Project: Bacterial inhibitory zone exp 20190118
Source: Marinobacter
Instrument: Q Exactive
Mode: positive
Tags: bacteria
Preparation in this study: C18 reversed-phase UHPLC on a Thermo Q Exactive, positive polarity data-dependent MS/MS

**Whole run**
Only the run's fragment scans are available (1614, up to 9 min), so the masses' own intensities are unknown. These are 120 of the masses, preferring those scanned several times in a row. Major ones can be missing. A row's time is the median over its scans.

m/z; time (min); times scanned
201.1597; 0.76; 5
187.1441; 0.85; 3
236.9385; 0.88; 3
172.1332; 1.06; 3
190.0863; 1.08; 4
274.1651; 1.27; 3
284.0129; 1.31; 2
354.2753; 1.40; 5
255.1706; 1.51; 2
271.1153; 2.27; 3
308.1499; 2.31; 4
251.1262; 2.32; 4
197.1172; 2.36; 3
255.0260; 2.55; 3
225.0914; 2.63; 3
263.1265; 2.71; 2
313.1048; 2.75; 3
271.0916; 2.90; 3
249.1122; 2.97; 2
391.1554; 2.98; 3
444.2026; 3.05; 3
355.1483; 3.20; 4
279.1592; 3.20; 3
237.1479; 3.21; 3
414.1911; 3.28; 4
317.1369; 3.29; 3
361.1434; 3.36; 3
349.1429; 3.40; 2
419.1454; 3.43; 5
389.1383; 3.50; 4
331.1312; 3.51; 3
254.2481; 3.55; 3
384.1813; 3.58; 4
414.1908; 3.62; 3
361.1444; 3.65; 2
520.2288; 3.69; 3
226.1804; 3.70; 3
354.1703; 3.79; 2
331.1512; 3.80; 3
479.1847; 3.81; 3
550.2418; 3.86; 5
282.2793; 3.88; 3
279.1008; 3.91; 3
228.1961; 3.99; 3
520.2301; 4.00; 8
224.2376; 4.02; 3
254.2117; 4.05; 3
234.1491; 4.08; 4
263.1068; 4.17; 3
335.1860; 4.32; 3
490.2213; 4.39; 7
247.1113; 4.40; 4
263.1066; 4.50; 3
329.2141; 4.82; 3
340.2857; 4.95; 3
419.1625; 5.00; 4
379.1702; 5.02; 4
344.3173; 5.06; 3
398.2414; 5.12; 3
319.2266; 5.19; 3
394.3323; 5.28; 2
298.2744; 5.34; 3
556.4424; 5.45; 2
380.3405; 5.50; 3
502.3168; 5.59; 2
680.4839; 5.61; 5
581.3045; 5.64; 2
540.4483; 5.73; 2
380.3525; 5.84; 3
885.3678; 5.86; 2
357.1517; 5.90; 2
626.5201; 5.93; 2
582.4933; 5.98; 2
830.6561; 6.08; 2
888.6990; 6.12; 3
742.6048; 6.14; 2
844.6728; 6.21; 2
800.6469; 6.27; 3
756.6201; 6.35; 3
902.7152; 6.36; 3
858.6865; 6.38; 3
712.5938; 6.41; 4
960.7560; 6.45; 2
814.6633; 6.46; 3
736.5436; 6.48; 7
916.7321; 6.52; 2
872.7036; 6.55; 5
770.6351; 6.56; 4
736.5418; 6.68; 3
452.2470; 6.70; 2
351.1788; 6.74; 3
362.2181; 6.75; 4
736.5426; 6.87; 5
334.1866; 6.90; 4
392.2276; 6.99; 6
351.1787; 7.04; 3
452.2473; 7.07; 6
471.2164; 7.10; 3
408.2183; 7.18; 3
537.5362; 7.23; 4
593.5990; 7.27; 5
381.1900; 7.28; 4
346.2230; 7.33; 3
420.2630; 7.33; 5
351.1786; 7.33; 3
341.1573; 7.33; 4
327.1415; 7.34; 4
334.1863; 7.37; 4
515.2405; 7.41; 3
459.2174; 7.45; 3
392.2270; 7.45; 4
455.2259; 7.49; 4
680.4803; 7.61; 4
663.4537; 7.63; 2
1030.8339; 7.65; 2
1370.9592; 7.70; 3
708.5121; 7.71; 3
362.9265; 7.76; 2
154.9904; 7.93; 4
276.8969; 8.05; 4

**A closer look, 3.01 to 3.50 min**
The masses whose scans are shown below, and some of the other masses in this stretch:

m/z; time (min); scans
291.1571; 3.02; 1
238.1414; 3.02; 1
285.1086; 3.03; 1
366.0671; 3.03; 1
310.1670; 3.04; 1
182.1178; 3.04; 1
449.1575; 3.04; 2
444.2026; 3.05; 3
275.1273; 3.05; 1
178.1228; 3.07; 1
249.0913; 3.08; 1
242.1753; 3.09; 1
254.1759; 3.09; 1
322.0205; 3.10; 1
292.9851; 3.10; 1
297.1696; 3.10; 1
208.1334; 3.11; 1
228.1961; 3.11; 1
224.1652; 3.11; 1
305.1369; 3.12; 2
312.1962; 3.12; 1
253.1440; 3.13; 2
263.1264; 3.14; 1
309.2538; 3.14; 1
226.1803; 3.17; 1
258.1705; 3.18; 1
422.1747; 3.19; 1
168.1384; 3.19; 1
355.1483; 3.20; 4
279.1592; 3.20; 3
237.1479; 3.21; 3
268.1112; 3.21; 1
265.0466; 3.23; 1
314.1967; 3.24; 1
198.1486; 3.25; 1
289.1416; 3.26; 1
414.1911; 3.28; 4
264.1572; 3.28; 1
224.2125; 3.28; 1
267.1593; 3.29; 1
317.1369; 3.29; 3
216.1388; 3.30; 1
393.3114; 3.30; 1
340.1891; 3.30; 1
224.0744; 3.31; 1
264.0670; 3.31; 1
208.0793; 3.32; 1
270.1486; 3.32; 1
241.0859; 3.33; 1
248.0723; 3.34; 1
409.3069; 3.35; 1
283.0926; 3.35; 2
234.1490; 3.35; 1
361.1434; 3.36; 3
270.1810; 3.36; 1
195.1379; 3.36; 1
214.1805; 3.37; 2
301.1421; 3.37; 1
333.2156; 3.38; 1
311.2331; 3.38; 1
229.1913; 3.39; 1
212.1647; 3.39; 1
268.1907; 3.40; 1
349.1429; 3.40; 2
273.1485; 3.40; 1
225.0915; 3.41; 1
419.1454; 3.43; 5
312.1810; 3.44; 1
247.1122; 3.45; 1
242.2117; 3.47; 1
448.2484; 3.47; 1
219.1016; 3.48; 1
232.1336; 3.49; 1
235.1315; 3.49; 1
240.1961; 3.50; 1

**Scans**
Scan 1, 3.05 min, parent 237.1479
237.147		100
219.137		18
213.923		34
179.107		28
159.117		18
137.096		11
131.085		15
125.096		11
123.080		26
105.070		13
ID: Losses from the precursor: H2O to 219.137. By mass alone: 159.117 C12H15+, 131.085 C10H11+, 105.070 C8H9+.

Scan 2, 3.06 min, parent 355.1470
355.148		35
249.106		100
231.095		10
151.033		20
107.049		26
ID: C20H23N2O2S+; most likely C20H22N2O2S as [M+H]+. No structure assigned. Estimated probability 0.89.
Assigned peaks:
  m/z 355.148 C20H23N2O2S+ (precursor)
  m/z 249.106 C13H17N2OS+
  m/z 231.095 C13H15N2S+
  m/z 151.033 C7H7N2S+
  m/z 107.049 C7H7O+

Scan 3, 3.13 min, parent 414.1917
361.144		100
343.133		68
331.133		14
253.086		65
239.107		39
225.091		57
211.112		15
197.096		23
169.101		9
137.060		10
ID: [M+NH4]+ of C23H24O6; a weak lead is OCc1cc(CO)c(O)c(Cc2cc(Cc3cccc(CO)c3O)ccc2O)c1 or something close to it. Estimated probability 0.51. Class: Benzene and substituted derivatives.
Assigned peaks:
  m/z 361.144 C23H21O4+ (loss of 2 H2O + NH3)
  m/z 343.133 C23H19O3+
  m/z 331.133 C22H19O3+
  m/z 253.086 C16H13O3+
  m/z 239.107 C16H15O2+
  m/z 225.091 C15H13O2+
  m/z 211.112 C15H15O+
  m/z 197.096 C14H13O+
  m/z 169.101 C13H13+
  m/z 137.060 C8H9O2+

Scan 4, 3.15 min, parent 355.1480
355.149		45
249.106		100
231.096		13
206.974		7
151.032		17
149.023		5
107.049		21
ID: C20H23N2O2S+; most likely C20H22N2O2S as [M+H]+. No structure assigned. Estimated probability 0.88.
Assigned peaks:
  m/z 355.149 C20H23N2O2S+ (precursor)
  m/z 249.106 C13H17N2OS+
  m/z 231.096 C13H15N2S+
  m/z 151.032 C7H7N2S+
  m/z 107.049 C7H7O+

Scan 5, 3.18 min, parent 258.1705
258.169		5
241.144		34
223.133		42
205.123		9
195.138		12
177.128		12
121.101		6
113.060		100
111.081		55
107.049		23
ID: Composition C13H24NO4+; not identified further. Estimated probability 1.00.
Assigned peaks:
  m/z 258.169 C13H24NO4+ (precursor)
  m/z 241.144 C13H21O4+ (loss of NH3)
  m/z 223.133 C13H19O3+ (loss of H2O + NH3)
  m/z 205.123 C13H17O2+ (loss of 2 H2O + NH3)
  m/z 195.138 C12H19O2+ (loss of CH5NO2)
  m/z 177.128 C12H17O+
  m/z 121.101 C9H13+
  m/z 113.060 C6H9O2+
  m/z 111.081 C7H11O+
  m/z 107.049 C7H7O+

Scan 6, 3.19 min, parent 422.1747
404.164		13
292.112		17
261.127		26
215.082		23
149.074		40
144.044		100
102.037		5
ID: C20H28N3O5S+; most likely C20H27N3O5S as [M+H]+. No structure assigned. Estimated probability 0.98.
Assigned peaks:
  m/z 404.164 C20H26N3O4S+ (loss of H2O)
  m/z 292.112 C14H18N3O2S+
  m/z 215.082 C12H11N2O2+
  m/z 149.074 C5H13N2OS+
  m/z 144.044 C9H6NO+
  m/z 102.037 C4H8NS+
Chance of each structure for C20H27N3O5S [M+H]+:
  CC(C)(CO)C(O)C(=O)NCCC(=O)NCCSC(=O)c1c[nH]c2ccccc12 (in silico), p=19%
  something else, p=81%

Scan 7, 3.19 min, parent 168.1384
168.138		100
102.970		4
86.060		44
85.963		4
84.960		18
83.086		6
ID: C10H18NO+; most likely C10H17NO as [M+H]+. No structure assigned. Estimated probability 0.74.
Assigned peaks:
  m/z 168.138 C10H18NO+ (precursor)
  m/z 86.060 C4H8NO+ (loss of C6H10)
  m/z 83.086 C6H11+ (loss of C4H7NO)
Chance of each structure for C10H17NO [M+H]+:
  1-Cyclohexylpyrrolidin-2-one, O=C1CCCN1C1CCCCC1, p=11%
  something else, p=89%

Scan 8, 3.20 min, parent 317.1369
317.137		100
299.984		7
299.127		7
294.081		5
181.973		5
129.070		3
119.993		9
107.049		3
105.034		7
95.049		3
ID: Losses from the precursor: H2O to 299.127. By mass alone: 129.070 C10H9+.

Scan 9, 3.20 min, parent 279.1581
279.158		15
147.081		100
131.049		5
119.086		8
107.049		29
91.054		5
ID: Composition C16H23O4+; not identified further. Estimated probability 1.00.
Assigned peaks:
  m/z 279.158 C16H23O4+ (precursor)
  m/z 147.081 C10H11O+
  m/z 131.049 C9H7O+
  m/z 119.086 C9H11+
  m/z 107.049 C7H7O+
  m/z 91.054 C7H7+

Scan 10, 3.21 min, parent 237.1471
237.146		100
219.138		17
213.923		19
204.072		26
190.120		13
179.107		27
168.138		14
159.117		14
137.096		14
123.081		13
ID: Losses from the precursor: H2O to 219.138. By mass alone: 159.117 C12H15+.

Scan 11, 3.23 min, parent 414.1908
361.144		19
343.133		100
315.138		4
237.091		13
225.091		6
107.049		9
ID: [M+NH4]+ of C23H24O6; a weak lead is OCc1cc(CO)c(O)c(Cc2cc(Cc3cccc(CO)c3O)ccc2O)c1 or something close to it. Estimated probability 0.51. Class: Benzene and substituted derivatives.
Assigned peaks:
  m/z 361.144 C23H21O4+ (loss of 2 H2O + NH3)
  m/z 343.133 C23H19O3+
  m/z 315.138 C22H19O2+
  m/z 237.091 C16H13O2+
  m/z 225.091 C15H13O2+
  m/z 107.049 C7H7O+

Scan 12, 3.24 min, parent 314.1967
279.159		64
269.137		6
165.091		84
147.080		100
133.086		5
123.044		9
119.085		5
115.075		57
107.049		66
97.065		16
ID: C16H28NO5+; most likely C16H24O5 as [M+NH4]+. No structure assigned. Estimated probability 0.99.
Assigned peaks:
  m/z 279.159 C16H23O4+ (loss of H2O + NH3)
  m/z 165.091 C10H13O2+
  m/z 147.080 C10H11O+
  m/z 133.086 C6H13O3+
  m/z 123.044 C7H7O2+
  m/z 119.085 C9H11+
  m/z 115.075 C6H11O2+
  m/z 107.049 C7H7O+
  m/z 97.065 C6H9O+

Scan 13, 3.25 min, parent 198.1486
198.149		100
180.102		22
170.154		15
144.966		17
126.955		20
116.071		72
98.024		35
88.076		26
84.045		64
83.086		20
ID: Composition C11H20NO2+; not identified further. Estimated probability 0.93.
Assigned peaks:
  m/z 198.149 C11H20NO2+ (precursor)
  m/z 170.154 C10H20NO+ (loss of CO)
  m/z 116.071 C5H10NO2+ (loss of C6H10)
  m/z 98.024 C4H4NO2+
  m/z 88.076 C4H10NO+
  m/z 84.045 C4H6NO+
  m/z 83.086 C6H11+

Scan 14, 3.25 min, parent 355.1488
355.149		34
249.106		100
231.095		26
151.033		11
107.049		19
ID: C20H23N2O2S+; most likely C20H22N2O2S as [M+H]+. No structure assigned. Estimated probability 0.89.
Assigned peaks:
  m/z 355.149 C20H23N2O2S+ (precursor)
  m/z 249.106 C13H17N2OS+
  m/z 231.095 C13H15N2S+
  m/z 151.033 C7H7N2S+
  m/z 107.049 C7H7O+

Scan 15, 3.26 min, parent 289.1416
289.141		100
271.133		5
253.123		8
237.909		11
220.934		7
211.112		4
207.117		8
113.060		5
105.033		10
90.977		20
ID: Unassigned.

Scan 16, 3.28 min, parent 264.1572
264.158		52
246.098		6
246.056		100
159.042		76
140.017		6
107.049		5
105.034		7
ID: Composition C13H23NNaO3+; not identified further. Another ion of the same compound would help confirm this. Some main peaks are unassigned, so the spectrum may be mixed.

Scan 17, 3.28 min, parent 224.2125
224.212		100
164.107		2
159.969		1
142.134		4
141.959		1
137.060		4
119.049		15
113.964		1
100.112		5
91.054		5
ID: By mass alone: 100.112 C6H14N+.

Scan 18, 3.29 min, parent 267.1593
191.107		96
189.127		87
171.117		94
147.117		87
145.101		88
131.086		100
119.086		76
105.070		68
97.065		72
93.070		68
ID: Tentative composition C15H23O4+. Estimated probability 0.80.
Assigned peaks:
  m/z 191.107 C12H15O2+ (loss of C3H8O2)
  m/z 189.127 C13H17O+ (loss of C2H6O3)
  m/z 171.117 C13H15+
  m/z 147.117 C11H15+
  m/z 145.101 C11H13+
  m/z 131.086 C10H11+
  m/z 119.086 C9H11+
  m/z 105.070 C8H9+
  m/z 97.065 C6H9O+
  m/z 93.070 C7H9+

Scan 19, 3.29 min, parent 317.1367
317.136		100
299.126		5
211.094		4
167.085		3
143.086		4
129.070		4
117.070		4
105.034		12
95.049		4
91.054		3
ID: Losses from the precursor: H2O to 299.126. Ranked ion formulas (unconfirmed): C18H21O5+, score 0.77; C16H22NaO5+, score 0.10. Assuming C18H21O5+: assigned product ions: 299.126 C18H19O4+, 167.085 C13H11+, 143.086 C11H11+, 129.070 C10H9+, 117.070 C9H9+, 105.034 C7H5O+, 95.049 C6H7O+, 91.054 C7H7+.

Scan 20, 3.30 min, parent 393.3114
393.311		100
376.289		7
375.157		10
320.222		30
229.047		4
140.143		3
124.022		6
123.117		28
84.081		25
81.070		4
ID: C23H41N2O3+; most likely C23H40N2O3 as [M+H]+. No structure assigned. Estimated probability 0.84.
Assigned peaks:
  m/z 393.311 C23H41N2O3+ (precursor)
  m/z 320.222 C19H30NO3+ (loss of C4H11N)
  m/z 140.143 C9H18N+
  m/z 123.117 C9H15+
  m/z 84.081 C5H10N+
  m/z 81.070 C6H9+

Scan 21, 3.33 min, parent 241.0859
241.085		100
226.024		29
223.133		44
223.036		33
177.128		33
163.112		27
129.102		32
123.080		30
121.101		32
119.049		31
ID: Unassigned.

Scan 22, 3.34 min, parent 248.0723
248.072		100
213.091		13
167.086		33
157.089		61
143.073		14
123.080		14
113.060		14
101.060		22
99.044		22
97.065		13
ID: Tentative composition C11H15NNaO2S+. Another ion of the same compound would help confirm this. Estimated probability 0.69.
Assigned peaks:
  m/z 248.072 C11H15NNaO2S+ (precursor)
  m/z 157.089 C11H11N+•
  m/z 143.073 C10H9N+•
  m/z 123.080 C8H11O+
  m/z 113.060 C6H9O2+
  m/z 101.060 C5H9O2+
  m/z 99.044 C5H7O2+
  m/z 97.065 C6H9O+

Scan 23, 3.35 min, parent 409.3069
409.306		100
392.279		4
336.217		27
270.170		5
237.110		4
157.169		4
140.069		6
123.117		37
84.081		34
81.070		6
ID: Tentative composition C23H41N2O4+. Estimated probability 0.57.
Assigned peaks:
  m/z 409.306 C23H41N2O4+ (precursor)
  m/z 392.279 C23H38NO4+ (loss of NH3)
  m/z 336.217 C19H30NO4+ (loss of C4H11N)
  m/z 270.170 C14H24NO4+
  m/z 157.169 C9H21N2+
  m/z 123.117 C9H15+
  m/z 84.081 C5H10N+
  m/z 81.070 C6H9+

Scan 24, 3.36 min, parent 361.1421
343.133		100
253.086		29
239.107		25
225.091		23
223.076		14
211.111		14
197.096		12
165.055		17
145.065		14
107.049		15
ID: C23H21O4+; most likely C23H20O4 as [M+H]+. No structure assigned. Estimated probability 0.85.
Assigned peaks:
  m/z 343.133 C23H19O3+ (loss of H2O)
  m/z 253.086 C16H13O3+
  m/z 239.107 C16H15O2+
  m/z 225.091 C15H13O2+
  m/z 223.076 C15H11O2+
  m/z 211.111 C15H15O+
  m/z 197.096 C14H13O+
  m/z 165.055 C9H9O3+
  m/z 145.065 C10H9O+
  m/z 107.049 C7H7O+

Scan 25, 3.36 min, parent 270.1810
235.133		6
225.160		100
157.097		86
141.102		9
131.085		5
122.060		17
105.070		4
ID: C13H24N3O3+; most likely C13H23N3O3 as [M+H]+. No structure assigned. Estimated probability 0.85.
Assigned peaks:
  m/z 225.160 C12H21N2O2+ (loss of CH3NO)
  m/z 157.097 C7H13N2O2+
  m/z 141.102 C7H13N2O+
  m/z 131.085 C10H11+
  m/z 122.060 C7H8NO+
  m/z 105.070 C8H9+

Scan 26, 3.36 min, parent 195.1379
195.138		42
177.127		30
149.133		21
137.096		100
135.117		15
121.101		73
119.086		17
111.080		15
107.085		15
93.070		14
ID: Composition C12H19O2+; not identified further. Estimated probability 1.00.
Assigned peaks:
  m/z 195.138 C12H19O2+ (precursor)
  m/z 177.127 C12H17O+ (loss of H2O)
  m/z 149.133 C11H17+ (loss of CH2O2)
  m/z 137.096 C9H13O+ (loss of C3H6O)
  m/z 135.117 C10H15+ (loss of C2H4O2)
  m/z 121.101 C9H13+ (loss of C3H6O2)
  m/z 119.086 C9H11+ (loss of C3H8O2)
  m/z 111.080 C7H11O+ (loss of C5H8O)
  m/z 107.085 C8H11+ (loss of C4H8O2)
  m/z 93.070 C7H9+

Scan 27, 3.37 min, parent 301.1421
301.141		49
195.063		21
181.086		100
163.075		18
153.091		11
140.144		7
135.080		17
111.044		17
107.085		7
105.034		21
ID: Tentative composition C18H21O4+. Estimated probability 0.72.
Assigned peaks:
  m/z 301.141 C18H21O4+ (precursor)
  m/z 181.086 C10H13O3+
  m/z 163.075 C10H11O2+
  m/z 153.091 C9H13O2+
  m/z 135.080 C9H11O+
  m/z 111.044 C6H7O2+
  m/z 107.085 C8H11+
  m/z 105.034 C7H5O+

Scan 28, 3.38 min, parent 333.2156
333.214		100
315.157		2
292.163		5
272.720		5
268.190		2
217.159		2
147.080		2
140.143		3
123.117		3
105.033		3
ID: By mass alone: 140.143 C9H18N+, 123.117 C9H15+.

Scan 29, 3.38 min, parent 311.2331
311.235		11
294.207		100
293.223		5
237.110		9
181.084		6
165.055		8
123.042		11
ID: Level 4: C17H30N2O3 | [M+H]+.
Assigned peaks:
  m/z 311.235 C17H31N2O3+ (precursor)
  m/z 294.207 C17H28NO3+ (loss of NH3)
  m/z 293.223 C17H29N2O2+ (loss of H2O)
  m/z 165.055 C9H9O3+

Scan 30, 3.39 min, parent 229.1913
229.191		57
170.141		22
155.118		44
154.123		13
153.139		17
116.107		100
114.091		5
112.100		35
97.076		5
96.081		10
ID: Composition C12H25N2O2+; not identified further. Estimated probability 0.95.
Assigned peaks:
  m/z 229.191 C12H25N2O2+ (precursor)
  m/z 155.118 C8H15N2O+ (loss of C4H10O)
  m/z 154.123 C9H16NO+ (loss of C3H9NO)
  m/z 153.139 C9H17N2+ (loss of C3H8O2)
  m/z 116.107 C6H14NO+
  m/z 114.091 C6H12NO+
  m/z 97.076 C5H9N2+
  m/z 96.081 C6H10N+

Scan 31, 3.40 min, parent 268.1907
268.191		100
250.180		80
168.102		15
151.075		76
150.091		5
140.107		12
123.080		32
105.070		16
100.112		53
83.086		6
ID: Composition C15H26NO3+; not identified further. Estimated probability 1.00.
Assigned peaks:
  m/z 268.191 C15H26NO3+ (precursor)
  m/z 250.180 C15H24NO2+ (loss of H2O)
  m/z 168.102 C9H14NO2+
  m/z 151.075 C9H11O2+
  m/z 150.091 C9H12NO+
  m/z 140.107 C8H14NO+
  m/z 123.080 C8H11O+
  m/z 105.070 C8H9+
  m/z 100.112 C6H14N+
  m/z 83.086 C6H11+

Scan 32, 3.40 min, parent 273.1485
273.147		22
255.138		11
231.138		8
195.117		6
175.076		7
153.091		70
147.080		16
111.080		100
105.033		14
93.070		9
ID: Composition C17H21O3+; not identified further. Estimated probability 1.00.
Assigned peaks:
  m/z 273.147 C17H21O3+ (precursor)
  m/z 255.138 C17H19O2+ (loss of H2O)
  m/z 231.138 C15H19O2+ (loss of C2H2O)
  m/z 195.117 C15H15+ (loss of C2H6O3)
  m/z 175.076 C11H11O2+ (loss of C6H10O)
  m/z 153.091 C9H13O2+
  m/z 147.080 C10H11O+
  m/z 111.080 C7H11O+
  m/z 105.033 C7H5O+
  m/z 93.070 C7H9+

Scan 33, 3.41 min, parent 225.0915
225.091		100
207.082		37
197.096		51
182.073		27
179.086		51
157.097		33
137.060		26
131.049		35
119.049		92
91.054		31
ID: Composition C15H13O2+; not identified further. Possibly formed in the source. Estimated probability 0.95.
Assigned peaks:
  m/z 225.091 C15H13O2+ (precursor)
  m/z 207.082 C15H11O+ (loss of H2O)
  m/z 197.096 C14H13O+ (loss of CO)
  m/z 182.073 C13H10O+•
  m/z 179.086 C14H11+ (loss of CH2O2)
  m/z 137.060 C8H9O2+ (loss of C7H4)
  m/z 131.049 C9H7O+ (loss of C6H6O)
  m/z 119.049 C8H7O+
  m/z 91.054 C7H7+

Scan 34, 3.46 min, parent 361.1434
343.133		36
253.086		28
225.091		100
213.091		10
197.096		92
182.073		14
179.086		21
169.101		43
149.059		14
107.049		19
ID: Composition C23H21O4+; not identified further. Possibly formed in the source. Estimated probability 1.00.
Assigned peaks:
  m/z 343.133 C23H19O3+ (loss of H2O)
  m/z 253.086 C16H13O3+
  m/z 225.091 C15H13O2+
  m/z 213.091 C14H13O2+
  m/z 197.096 C14H13O+
  m/z 182.073 C13H10O+•
  m/z 179.086 C14H11+
  m/z 169.101 C13H13+
  m/z 149.059 C9H9O2+
  m/z 107.049 C7H7O+

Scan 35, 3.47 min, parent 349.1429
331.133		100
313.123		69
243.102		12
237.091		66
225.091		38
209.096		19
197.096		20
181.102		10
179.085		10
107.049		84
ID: C22H21O4+; most likely C22H20O4 as [M+H]+. No structure assigned. Estimated probability 0.79.
Assigned peaks:
  m/z 331.133 C22H19O3+ (loss of H2O)
  m/z 313.123 C22H17O2+ (loss of 2 H2O)
  m/z 243.102 C15H15O3+
  m/z 237.091 C16H13O2+
  m/z 225.091 C15H13O2+
  m/z 209.096 C15H13O+
  m/z 197.096 C14H13O+
  m/z 181.102 C14H13+
  m/z 179.085 C14H11+
  m/z 107.049 C7H7O+

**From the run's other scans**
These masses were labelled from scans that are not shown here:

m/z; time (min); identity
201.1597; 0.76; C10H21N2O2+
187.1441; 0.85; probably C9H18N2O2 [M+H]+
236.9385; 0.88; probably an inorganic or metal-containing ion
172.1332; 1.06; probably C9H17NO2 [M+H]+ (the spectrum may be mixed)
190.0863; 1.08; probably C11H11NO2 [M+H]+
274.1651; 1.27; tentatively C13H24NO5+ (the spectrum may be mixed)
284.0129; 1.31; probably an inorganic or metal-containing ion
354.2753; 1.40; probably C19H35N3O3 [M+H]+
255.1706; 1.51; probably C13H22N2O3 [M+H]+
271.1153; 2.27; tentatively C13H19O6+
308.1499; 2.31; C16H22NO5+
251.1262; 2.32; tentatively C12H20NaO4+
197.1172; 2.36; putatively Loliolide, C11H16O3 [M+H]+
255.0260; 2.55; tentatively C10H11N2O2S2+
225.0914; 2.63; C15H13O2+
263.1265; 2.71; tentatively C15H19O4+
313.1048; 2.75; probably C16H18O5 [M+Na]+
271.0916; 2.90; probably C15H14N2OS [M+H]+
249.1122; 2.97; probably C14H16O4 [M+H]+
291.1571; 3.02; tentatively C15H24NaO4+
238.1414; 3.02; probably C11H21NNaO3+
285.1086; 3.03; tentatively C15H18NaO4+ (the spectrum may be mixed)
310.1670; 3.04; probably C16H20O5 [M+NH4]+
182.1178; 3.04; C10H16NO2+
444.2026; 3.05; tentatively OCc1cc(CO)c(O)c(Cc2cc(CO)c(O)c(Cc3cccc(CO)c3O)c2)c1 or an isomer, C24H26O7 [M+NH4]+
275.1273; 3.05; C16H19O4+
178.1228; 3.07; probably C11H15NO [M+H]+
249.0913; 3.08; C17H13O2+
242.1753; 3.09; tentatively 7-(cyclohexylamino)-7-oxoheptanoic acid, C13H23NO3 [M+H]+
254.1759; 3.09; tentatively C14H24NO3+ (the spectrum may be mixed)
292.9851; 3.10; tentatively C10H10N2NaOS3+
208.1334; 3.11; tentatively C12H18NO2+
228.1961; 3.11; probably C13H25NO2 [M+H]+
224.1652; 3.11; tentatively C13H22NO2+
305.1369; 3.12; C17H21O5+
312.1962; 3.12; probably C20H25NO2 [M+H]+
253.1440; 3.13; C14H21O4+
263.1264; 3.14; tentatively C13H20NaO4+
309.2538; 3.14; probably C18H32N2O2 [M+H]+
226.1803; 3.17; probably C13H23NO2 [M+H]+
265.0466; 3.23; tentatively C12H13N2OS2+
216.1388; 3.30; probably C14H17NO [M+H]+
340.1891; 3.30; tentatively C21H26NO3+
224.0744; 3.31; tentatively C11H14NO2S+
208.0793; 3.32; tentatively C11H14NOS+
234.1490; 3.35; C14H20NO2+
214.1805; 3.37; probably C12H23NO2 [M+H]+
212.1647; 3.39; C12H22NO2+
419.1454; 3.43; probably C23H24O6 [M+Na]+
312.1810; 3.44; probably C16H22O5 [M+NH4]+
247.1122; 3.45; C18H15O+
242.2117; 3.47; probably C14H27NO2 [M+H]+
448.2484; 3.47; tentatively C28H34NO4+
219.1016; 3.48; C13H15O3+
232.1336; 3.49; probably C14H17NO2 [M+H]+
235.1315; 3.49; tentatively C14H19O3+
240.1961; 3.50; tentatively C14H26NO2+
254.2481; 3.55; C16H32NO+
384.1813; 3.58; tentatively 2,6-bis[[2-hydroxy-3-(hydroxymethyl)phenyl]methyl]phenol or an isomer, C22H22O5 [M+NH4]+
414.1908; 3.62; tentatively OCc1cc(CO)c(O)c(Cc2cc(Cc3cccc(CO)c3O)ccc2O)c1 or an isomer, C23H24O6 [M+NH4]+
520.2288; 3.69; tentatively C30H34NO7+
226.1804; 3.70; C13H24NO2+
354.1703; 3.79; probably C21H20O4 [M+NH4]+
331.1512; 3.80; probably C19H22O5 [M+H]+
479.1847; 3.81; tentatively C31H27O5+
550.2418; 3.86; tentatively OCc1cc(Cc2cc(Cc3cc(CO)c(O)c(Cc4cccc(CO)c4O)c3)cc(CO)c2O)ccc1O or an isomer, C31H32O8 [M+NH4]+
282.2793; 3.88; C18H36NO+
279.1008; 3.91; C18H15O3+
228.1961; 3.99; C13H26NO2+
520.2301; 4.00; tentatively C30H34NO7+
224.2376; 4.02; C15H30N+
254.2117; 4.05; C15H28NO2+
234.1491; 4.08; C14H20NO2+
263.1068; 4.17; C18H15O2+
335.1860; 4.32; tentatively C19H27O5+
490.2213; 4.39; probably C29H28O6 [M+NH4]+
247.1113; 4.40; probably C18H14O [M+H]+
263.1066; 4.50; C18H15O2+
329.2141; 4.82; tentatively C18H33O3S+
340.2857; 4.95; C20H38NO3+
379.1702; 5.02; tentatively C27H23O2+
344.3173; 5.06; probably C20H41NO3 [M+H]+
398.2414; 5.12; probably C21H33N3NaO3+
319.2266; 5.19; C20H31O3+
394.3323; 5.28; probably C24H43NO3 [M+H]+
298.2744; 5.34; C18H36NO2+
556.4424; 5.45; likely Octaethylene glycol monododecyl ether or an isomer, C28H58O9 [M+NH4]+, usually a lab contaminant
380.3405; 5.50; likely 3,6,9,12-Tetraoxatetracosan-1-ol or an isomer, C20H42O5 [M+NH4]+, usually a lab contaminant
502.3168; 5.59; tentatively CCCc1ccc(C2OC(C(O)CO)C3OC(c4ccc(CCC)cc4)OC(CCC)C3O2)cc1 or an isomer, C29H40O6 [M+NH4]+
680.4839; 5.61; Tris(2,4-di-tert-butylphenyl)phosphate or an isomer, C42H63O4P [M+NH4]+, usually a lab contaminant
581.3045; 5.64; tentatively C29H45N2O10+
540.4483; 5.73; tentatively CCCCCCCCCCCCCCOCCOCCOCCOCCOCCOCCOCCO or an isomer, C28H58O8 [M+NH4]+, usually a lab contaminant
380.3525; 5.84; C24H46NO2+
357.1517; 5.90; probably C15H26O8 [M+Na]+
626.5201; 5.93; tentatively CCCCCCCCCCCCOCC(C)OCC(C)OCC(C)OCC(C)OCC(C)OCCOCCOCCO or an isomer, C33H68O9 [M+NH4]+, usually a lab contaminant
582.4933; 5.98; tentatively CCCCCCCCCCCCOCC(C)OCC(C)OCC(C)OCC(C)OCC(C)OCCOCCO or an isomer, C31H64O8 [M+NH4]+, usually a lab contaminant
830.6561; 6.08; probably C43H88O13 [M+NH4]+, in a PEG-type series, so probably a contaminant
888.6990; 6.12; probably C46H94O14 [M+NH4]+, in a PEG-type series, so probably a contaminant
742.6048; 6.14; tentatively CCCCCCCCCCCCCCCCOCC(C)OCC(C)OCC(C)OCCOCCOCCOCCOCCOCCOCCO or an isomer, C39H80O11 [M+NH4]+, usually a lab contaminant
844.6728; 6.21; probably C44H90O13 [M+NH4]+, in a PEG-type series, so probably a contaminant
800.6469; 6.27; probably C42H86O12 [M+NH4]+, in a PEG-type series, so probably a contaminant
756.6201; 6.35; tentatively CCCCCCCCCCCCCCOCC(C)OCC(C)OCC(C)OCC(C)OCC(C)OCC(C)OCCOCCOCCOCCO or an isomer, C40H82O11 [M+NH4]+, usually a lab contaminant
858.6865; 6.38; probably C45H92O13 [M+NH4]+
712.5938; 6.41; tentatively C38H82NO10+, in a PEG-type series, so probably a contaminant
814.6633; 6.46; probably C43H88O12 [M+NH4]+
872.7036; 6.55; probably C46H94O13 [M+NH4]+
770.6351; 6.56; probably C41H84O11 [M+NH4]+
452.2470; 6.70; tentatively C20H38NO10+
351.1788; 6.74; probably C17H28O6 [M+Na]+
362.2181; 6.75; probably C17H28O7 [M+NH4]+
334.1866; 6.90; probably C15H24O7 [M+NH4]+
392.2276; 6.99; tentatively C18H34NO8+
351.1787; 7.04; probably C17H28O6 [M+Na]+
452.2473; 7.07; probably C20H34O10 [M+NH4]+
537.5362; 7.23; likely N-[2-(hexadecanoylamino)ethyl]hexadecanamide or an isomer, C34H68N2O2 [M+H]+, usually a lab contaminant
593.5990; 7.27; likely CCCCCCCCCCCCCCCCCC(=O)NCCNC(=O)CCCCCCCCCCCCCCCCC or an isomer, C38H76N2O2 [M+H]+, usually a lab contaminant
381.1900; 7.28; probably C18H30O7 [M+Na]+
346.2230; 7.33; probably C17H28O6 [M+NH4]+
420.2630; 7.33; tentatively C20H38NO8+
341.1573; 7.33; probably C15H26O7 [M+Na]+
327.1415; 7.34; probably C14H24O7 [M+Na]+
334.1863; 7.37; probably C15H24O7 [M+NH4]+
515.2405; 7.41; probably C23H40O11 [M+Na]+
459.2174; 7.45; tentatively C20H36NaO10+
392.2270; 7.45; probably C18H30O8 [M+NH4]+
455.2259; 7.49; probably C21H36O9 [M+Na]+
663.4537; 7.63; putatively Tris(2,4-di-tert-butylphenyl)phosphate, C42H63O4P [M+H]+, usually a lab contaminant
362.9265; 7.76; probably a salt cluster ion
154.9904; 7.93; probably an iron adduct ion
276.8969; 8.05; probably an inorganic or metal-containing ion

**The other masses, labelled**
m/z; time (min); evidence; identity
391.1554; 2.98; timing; probably [M+H-2H2O]+ of the molecule that gives 444.2026 (C24H26O7)
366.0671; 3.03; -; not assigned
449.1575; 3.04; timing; probably [M+Na]+ of the molecule that gives 444.2026 (C24H26O7)
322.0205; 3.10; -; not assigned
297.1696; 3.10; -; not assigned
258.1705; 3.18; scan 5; C13H24NO4+
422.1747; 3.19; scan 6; probably C20H27N3O5S [M+H]+
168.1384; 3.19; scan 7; probably C10H17NO [M+H]+
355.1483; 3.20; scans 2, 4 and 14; probably C20H22N2O2S [M+H]+
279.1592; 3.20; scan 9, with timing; probably [M+H-H2O]+ of the molecule that gives 314.1967 (C16H24O5)
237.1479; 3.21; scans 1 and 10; not assigned
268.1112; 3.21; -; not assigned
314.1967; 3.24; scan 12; probably C16H24O5 [M+NH4]+
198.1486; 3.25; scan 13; C11H20NO2+
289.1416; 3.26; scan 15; not assigned
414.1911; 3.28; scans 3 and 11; tentatively OCc1cc(CO)c(O)c(Cc2cc(Cc3cccc(CO)c3O)ccc2O)c1 or an isomer, C23H24O6 [M+NH4]+
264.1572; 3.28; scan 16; probably C13H23NNaO3+ (the spectrum may be mixed)
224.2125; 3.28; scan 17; not assigned
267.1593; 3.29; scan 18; tentatively C15H23O4+
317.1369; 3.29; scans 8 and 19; not assigned
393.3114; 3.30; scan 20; probably C23H40N2O3 [M+H]+
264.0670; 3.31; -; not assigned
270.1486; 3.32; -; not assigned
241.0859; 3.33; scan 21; not assigned
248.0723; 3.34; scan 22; tentatively C11H15NNaO2S+
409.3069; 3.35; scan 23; tentatively C23H41N2O4+
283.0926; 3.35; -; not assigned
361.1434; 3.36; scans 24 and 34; probably C23H20O4 [M+H]+
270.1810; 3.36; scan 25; probably C13H23N3O3 [M+H]+
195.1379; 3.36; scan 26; C12H19O2+
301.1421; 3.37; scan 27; tentatively C18H21O4+
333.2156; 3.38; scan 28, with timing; probably [M+Na]+ of the molecule that gives 311.2331 (C17H30N2O3)
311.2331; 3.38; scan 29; probably C17H30N2O3 [M+H]+
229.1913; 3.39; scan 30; C12H25N2O2+
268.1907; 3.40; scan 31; C15H26NO3+
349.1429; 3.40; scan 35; probably C22H20O4 [M+H]+
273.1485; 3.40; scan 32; C17H21O3+
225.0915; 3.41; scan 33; probably C15H13O2+
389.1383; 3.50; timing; probably [M+Na]+ of the molecule that gives 384.1813 (C22H22O5)
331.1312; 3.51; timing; probably [M+H-2H2O]+ of the molecule that gives 384.1813 (C22H22O5)
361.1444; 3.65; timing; probably [M+H-2H2O]+ of the molecule that gives 414.1908 (C23H24O6)
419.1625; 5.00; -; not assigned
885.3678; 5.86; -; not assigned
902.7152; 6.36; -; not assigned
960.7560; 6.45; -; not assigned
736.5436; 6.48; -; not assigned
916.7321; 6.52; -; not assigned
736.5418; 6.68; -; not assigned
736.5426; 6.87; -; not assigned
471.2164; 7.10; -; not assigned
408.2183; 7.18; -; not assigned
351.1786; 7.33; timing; probably [M+Na]+ of the molecule that gives 346.2230 (C17H28O6)
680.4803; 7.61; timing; probably [M+NH4]+ of the molecule that gives 663.4537 (putatively Tris(2,4-di-tert-butylphenyl)phosphate), usually a lab contaminant
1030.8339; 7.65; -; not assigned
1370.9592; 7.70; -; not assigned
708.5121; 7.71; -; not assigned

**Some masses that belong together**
- At 3.05 min, 3 masses probably come from one molecule, tentatively OCc1cc(CO)c(O)c(Cc2cc(CO)c(O)c(Cc3cccc(CO)c3O)c2)c1 or an isomer (C24H26O7): 444.2026 [M+NH4]+, 449.1575 [M+Na]+ and 391.1554 [M+H-2H2O]+.
- At 3.24 min, 2 masses probably come from one molecule, C16H24O5: 314.1967 [M+NH4]+ and 279.1592 [M+H-H2O]+.
- At 3.38 min, 2 masses probably come from one molecule, C17H30N2O3: 311.2331 [M+H]+ and 333.2156 [M+Na]+.
- At 3.58 min, 3 masses probably come from one molecule, tentatively 2,6-bis[[2-hydroxy-3-(hydroxymethyl)phenyl]methyl]phenol or an isomer (C22H22O5): 384.1813 [M+NH4]+, 389.1383 [M+Na]+ and 331.1312 [M+H-2H2O]+.
- At 3.62 min, 2 masses probably come from one molecule, tentatively OCc1cc(CO)c(O)c(Cc2cc(Cc3cccc(CO)c3O)ccc2O)c1 or an isomer (C23H24O6): 414.1908 [M+NH4]+ and 361.1444 [M+H-2H2O]+.
- At 7.33 min, 2 masses probably come from one molecule, C17H28O6: 346.2230 [M+NH4]+ and 351.1786 [M+Na]+.
- At 7.63 min, 2 masses probably come from one molecule, putatively Tris(2,4-di-tert-butylphenyl)phosphate (C42H63O4P), usually a lab contaminant: 663.4537 [M+H]+ and 680.4803 [M+NH4]+.